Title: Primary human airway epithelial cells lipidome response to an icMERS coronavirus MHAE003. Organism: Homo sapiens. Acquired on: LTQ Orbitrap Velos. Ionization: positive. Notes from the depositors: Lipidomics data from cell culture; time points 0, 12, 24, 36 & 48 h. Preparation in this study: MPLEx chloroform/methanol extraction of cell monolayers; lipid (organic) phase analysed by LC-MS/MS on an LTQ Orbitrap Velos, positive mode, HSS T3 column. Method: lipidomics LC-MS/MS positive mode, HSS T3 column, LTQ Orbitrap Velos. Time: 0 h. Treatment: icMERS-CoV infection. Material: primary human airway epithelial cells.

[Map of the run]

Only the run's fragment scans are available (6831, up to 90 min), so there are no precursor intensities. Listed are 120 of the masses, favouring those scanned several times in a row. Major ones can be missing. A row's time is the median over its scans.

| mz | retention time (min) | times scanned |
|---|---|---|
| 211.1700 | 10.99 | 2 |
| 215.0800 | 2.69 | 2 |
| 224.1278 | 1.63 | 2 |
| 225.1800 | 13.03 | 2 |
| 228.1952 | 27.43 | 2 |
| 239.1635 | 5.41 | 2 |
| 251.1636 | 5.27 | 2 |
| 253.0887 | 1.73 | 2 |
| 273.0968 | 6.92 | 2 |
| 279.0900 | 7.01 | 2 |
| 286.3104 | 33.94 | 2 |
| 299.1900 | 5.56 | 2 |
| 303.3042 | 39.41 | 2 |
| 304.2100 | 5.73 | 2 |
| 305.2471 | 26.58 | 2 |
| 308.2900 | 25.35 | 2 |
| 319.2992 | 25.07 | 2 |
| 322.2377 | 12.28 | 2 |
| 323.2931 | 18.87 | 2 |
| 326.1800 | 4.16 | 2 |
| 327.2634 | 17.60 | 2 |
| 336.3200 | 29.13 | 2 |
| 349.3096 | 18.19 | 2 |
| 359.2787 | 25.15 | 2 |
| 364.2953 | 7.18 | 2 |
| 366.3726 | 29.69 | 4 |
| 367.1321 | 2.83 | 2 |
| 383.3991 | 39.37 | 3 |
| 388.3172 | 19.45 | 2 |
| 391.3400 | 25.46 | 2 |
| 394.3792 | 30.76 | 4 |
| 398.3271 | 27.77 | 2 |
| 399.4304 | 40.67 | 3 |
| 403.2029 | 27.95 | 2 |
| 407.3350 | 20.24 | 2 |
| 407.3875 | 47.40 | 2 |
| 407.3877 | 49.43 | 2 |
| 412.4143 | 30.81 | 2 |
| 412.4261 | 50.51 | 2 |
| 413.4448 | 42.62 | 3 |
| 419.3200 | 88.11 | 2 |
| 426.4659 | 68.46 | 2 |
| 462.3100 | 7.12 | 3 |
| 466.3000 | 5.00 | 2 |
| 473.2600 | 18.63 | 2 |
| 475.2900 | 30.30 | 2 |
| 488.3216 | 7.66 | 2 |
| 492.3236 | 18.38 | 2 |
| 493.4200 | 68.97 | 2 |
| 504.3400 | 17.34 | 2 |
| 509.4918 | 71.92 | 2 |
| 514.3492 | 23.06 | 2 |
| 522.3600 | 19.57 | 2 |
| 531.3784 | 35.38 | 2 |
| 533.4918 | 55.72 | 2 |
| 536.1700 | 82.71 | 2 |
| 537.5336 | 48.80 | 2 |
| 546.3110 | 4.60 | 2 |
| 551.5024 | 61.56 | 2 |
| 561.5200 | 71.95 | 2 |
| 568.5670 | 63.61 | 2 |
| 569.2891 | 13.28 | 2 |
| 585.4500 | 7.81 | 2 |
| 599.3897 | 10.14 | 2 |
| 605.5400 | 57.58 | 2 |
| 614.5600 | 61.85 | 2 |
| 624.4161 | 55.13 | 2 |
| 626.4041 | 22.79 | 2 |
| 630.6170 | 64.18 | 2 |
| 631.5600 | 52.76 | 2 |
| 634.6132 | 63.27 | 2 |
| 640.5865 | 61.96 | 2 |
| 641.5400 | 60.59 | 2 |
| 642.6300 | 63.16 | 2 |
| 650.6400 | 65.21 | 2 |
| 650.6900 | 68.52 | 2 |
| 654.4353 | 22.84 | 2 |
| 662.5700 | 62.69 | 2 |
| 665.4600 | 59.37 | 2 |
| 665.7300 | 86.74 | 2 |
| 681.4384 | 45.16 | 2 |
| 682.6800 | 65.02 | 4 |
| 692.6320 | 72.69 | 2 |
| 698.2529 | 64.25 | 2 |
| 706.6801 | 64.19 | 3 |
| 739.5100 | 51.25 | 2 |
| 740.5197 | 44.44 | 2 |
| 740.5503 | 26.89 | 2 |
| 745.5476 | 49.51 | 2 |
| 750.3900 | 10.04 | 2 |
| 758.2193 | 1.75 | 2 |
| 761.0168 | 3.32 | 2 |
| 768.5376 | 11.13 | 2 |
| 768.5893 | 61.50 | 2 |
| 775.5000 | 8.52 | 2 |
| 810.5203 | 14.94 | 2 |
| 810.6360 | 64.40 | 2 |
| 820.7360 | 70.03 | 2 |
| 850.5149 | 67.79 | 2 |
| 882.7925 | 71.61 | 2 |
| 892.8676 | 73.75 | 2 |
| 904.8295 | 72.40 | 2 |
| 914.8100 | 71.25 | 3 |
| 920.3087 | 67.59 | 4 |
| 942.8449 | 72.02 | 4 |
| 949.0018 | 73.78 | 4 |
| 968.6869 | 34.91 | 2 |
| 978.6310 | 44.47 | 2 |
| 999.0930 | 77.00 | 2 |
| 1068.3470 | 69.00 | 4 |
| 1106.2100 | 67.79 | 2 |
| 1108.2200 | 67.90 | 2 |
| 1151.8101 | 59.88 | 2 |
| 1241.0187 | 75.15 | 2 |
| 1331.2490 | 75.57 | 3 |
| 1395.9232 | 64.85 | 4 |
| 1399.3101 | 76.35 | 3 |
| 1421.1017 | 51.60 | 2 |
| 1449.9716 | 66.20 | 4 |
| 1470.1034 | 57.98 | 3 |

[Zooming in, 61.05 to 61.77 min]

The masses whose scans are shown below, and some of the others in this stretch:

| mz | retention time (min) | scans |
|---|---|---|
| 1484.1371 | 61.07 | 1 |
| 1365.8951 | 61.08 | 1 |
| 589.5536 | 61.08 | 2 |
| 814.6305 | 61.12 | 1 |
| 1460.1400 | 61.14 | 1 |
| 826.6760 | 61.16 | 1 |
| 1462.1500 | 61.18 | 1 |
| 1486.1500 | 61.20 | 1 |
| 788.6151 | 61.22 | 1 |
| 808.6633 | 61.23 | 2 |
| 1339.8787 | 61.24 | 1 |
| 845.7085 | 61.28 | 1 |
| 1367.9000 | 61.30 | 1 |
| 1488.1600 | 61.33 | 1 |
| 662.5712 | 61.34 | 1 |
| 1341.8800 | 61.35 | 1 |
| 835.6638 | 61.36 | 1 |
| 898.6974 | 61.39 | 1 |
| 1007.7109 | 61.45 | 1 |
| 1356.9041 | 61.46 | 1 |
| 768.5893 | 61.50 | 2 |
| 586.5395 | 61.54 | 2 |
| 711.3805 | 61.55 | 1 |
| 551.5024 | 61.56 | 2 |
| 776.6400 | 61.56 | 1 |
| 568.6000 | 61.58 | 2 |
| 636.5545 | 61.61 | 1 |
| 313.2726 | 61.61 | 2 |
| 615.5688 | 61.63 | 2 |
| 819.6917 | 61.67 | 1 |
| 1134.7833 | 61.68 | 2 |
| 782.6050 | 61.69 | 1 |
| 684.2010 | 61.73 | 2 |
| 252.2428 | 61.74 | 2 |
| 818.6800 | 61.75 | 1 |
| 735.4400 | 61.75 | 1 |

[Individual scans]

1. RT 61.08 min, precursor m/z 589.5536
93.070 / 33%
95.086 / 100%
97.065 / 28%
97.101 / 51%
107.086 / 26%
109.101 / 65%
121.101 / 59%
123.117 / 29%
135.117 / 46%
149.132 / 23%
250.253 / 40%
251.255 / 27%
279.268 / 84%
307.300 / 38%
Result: C39H73O3+; most likely C39H72O3 as [M+H]+. No structure assigned. (p = 0.87).
Fragment ions: 307.300 C21H39O+ | 279.268 C19H35O+ | 149.132 C11H17+ | 135.117 C10H15+ | 123.117 C9H15+ | 121.101 C9H13+ | 109.101 C8H13+ | 107.086 C8H11+ | 97.101 C7H13+ | 97.065 C6H9O+ | 95.086 C7H11+ | 93.070 C7H9+

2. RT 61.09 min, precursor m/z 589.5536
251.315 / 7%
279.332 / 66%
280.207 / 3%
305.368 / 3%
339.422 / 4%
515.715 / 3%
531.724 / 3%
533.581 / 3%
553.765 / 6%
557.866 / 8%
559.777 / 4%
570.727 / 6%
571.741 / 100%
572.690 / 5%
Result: Composition C39H73O3+; not identified further. This scan alone may not settle the call. Some main peaks are unassigned, so the spectrum may be mixed.

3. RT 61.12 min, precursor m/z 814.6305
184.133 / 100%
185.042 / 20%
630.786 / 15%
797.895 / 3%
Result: Probably PC 38:2, C46H88NO8P, as [M+H]+. (p = 0.74).
Fragment ions: 184.133 C10H18NO2+

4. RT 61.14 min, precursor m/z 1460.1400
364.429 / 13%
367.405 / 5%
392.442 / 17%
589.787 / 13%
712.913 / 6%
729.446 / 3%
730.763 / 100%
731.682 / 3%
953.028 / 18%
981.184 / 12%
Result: Composition C82H161N2O14P2+; not identified further. Another ion of the same compound would help confirm this. Some main peaks are unassigned, so the spectrum may be mixed.

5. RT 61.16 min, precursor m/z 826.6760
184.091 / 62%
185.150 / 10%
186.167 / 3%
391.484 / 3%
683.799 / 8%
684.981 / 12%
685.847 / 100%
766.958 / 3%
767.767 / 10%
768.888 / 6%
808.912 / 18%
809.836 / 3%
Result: Tentative composition C48H92NO9+. Another ion of the same compound would help confirm this. Some main peaks are unassigned, so the spectrum may be mixed.

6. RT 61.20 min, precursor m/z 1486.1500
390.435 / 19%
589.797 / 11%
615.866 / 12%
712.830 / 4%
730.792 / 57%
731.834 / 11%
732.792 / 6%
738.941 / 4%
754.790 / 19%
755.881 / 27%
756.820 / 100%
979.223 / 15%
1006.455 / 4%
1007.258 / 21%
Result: Tentative composition C82H164N2NaO14P2+. Another ion of the same compound would help confirm this. Some main peaks are unassigned, so the spectrum may be mixed.

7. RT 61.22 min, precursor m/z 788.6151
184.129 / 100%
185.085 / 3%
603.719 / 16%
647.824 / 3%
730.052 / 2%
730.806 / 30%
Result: Tentative composition C44H87NO8P+. Some main peaks are unassigned, so the spectrum may be mixed.

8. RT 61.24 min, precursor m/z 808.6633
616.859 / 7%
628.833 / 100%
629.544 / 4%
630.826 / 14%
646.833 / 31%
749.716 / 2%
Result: Composition C48H90NO8+; not identified further. This scan alone may not settle the call. Some main peaks are unassigned, so the spectrum may be mixed.

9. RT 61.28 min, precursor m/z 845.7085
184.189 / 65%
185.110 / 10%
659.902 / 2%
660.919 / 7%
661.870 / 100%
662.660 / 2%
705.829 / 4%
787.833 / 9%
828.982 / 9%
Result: Tentative composition C48H98N2O7P+. Some main peaks are unassigned, so the spectrum may be mixed.

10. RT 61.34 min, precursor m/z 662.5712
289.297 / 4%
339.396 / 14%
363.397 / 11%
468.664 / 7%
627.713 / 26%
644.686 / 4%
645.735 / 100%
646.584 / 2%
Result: Composition C41H76NO5+; not identified further. This scan alone may not settle the call. Some main peaks are unassigned, so the spectrum may be mixed.

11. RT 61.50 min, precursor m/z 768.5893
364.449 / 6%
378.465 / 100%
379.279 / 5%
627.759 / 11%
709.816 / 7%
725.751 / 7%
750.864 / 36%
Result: Tentative composition C44H83NO7P+. Some main peaks are unassigned, so the spectrum may be mixed.

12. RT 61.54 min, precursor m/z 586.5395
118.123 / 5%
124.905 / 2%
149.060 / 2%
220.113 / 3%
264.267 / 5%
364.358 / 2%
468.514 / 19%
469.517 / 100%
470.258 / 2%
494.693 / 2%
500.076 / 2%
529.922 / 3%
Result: Tentative composition C35H72NO5+. This scan alone may not settle the call.

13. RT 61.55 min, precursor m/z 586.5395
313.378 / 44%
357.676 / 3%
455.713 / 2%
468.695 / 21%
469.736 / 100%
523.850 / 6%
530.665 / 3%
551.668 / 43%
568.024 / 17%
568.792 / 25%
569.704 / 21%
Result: Tentative composition C35H72NO5+. This scan alone may not settle the call. Some main peaks are unassigned, so the spectrum may be mixed.

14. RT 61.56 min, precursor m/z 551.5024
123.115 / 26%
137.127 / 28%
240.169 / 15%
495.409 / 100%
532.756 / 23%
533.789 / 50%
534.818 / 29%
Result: Composition C35H67O4+; not identified further. This scan alone may not settle the call.

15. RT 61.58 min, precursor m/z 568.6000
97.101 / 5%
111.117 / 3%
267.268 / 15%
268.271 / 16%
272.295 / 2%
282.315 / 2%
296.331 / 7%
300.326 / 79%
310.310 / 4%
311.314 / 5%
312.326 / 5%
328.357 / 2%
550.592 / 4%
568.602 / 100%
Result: Ranked ion formulas (unconfirmed): C37H78NO2+, score 0.87. If right, neutral C37H77NO2, [M+H]+. Assuming C37H78NO2+: peaks explained: 550.592 C37H76NO+, 312.326 C20H42NO+, 310.310 C20H40NO+, 300.326 C19H42NO+, 296.331 C20H42N+, 267.268 C18H35O+, 97.101 C7H13+.

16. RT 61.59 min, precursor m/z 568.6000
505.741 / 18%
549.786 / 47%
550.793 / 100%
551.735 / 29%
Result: Reads as inorganic or metal-containing ion. This scan alone may not settle the call. (p = 0.78)

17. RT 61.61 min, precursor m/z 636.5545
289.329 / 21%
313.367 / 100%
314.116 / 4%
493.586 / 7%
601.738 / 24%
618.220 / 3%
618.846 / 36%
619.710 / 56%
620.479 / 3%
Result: Tentative composition C39H74NO5+. This scan alone may not settle the call. Some main peaks are unassigned, so the spectrum may be mixed.

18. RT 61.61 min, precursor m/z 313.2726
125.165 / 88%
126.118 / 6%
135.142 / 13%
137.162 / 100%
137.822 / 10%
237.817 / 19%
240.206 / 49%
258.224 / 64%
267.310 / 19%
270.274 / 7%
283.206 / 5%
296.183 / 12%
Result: Composition C19H37O3+; not identified further. This scan alone may not settle the call. Some main peaks are unassigned, so the spectrum may be mixed.

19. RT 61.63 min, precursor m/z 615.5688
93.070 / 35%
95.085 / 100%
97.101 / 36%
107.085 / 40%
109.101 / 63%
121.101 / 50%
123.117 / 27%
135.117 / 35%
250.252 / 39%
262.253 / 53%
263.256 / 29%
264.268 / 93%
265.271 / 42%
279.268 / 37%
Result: Low-mass fragments fit 135.117 C10H15+, 123.117 C9H15+, 121.101 C9H13+, 109.101 C8H13+, 107.085 C8H11+, 97.101 C7H13+, 95.085 C7H11+, 93.070 C7H9+.

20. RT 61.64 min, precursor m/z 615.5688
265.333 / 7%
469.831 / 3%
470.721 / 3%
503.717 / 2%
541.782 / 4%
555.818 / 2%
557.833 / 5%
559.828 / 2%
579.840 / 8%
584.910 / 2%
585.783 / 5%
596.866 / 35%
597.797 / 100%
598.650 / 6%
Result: Reads as inorganic or metal-containing ion. (p = 0.65)

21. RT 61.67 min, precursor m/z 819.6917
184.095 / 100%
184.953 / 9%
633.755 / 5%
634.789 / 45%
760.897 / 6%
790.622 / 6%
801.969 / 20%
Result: Tentative composition C46H96N2O7P+. This scan alone may not settle the call.

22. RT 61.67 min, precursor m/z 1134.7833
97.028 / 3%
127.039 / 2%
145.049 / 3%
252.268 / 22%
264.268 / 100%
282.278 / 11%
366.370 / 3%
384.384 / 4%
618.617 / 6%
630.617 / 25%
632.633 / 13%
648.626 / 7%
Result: [M+H]+ of C60H111NO18; a weak lead is iGb3Cer d18:1/24:1, CCCCCCCCC=CCCCCCCCCCCCCCC(=O)NC(COC1OC(CO)C(OC2OC(CO)C(O)C(OC3OC(CO)C(O)C(O)C3O)C2O)C(O)C1O)C(O)C=CCCCCCCCCCCCCC or something close to it. (p = 0.53).
Fragment ions: 648.626 C42H82NO3+ | 632.633 C42H82NO2+ | 630.617 C42H80NO2+ | 282.278 C18H36NO+ | 264.268 C18H34N+ | 252.268 C17H34N+

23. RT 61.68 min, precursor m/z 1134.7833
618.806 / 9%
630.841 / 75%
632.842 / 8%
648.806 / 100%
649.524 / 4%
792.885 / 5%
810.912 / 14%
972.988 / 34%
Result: Composition C60H112NO18+; not identified further. This scan alone may not settle the call.

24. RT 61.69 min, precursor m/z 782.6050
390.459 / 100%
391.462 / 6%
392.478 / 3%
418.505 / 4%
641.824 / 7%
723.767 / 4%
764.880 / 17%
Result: Tentative composition C45H85NO7P+. This scan alone may not settle the call. Some main peaks are unassigned, so the spectrum may be mixed.

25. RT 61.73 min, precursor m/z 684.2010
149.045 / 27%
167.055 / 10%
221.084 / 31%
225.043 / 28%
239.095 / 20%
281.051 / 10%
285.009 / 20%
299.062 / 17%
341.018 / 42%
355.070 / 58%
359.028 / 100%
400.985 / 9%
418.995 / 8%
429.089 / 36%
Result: Reads as siloxane background ion. (p = 0.95)

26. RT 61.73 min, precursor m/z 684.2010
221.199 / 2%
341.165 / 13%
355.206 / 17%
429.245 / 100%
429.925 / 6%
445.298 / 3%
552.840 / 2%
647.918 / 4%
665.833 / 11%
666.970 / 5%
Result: Reads as siloxane background ion. This scan alone may not settle the call. (p = 0.93)

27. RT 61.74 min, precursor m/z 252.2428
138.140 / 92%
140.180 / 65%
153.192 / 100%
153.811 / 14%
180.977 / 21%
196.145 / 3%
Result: Composition C15H30N3+; not identified further. This scan alone may not settle the call. Some main peaks are unassigned, so the spectrum may be mixed.

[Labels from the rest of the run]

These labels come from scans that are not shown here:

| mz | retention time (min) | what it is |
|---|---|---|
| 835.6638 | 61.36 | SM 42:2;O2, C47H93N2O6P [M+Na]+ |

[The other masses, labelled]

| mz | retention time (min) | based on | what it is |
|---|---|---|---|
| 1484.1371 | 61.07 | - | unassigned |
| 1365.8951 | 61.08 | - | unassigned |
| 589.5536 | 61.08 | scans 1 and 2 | probably C39H72O3 [M+H]+ |
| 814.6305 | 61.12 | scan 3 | likely PC 38:2, C46H88NO8P [M+H]+ |
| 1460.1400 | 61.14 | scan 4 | probably C82H161N2O14P2+ (the spectrum may be mixed) |
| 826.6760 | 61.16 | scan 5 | tentatively C48H92NO9+ (the spectrum may be mixed) |
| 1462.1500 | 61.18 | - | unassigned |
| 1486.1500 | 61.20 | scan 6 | tentatively C82H164N2NaO14P2+ (the spectrum may be mixed) |
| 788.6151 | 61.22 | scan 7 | tentatively C44H87NO8P+ (the spectrum may be mixed) |
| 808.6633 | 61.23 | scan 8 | probably C48H90NO8+ (the spectrum may be mixed) |
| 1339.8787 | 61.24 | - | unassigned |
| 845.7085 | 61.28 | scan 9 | tentatively C48H98N2O7P+ (the spectrum may be mixed) |
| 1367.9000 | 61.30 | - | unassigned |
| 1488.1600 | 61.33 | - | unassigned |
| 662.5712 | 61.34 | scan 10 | probably C41H76NO5+ (the spectrum may be mixed) |
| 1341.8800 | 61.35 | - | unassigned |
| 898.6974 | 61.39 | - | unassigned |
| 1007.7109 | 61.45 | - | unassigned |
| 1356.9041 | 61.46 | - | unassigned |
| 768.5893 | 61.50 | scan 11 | tentatively C44H83NO7P+ (the spectrum may be mixed) |
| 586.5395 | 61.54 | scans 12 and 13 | tentatively C35H72NO5+ |
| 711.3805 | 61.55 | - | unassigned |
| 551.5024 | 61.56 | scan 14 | probably C35H67O4+ |
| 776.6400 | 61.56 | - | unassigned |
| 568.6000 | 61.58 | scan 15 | unassigned |
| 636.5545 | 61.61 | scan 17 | tentatively C39H74NO5+ (the spectrum may be mixed) |
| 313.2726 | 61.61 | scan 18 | probably C19H37O3+ (the spectrum may be mixed) |
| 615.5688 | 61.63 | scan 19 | unassigned |
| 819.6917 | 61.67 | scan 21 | tentatively C46H96N2O7P+ |
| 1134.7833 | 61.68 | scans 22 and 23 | tentatively iGb3Cer d18:1/24:1 or an isomer, C60H111NO18 [M+H]+ |
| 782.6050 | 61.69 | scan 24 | tentatively C45H85NO7P+ (the spectrum may be mixed) |
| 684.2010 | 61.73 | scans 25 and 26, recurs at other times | probably a siloxane background ion (perhaps background, or a peak's tail) |
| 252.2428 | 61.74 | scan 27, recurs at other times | probably C15H30N3+ (the spectrum may be mixed) (perhaps background, or a peak's tail) |
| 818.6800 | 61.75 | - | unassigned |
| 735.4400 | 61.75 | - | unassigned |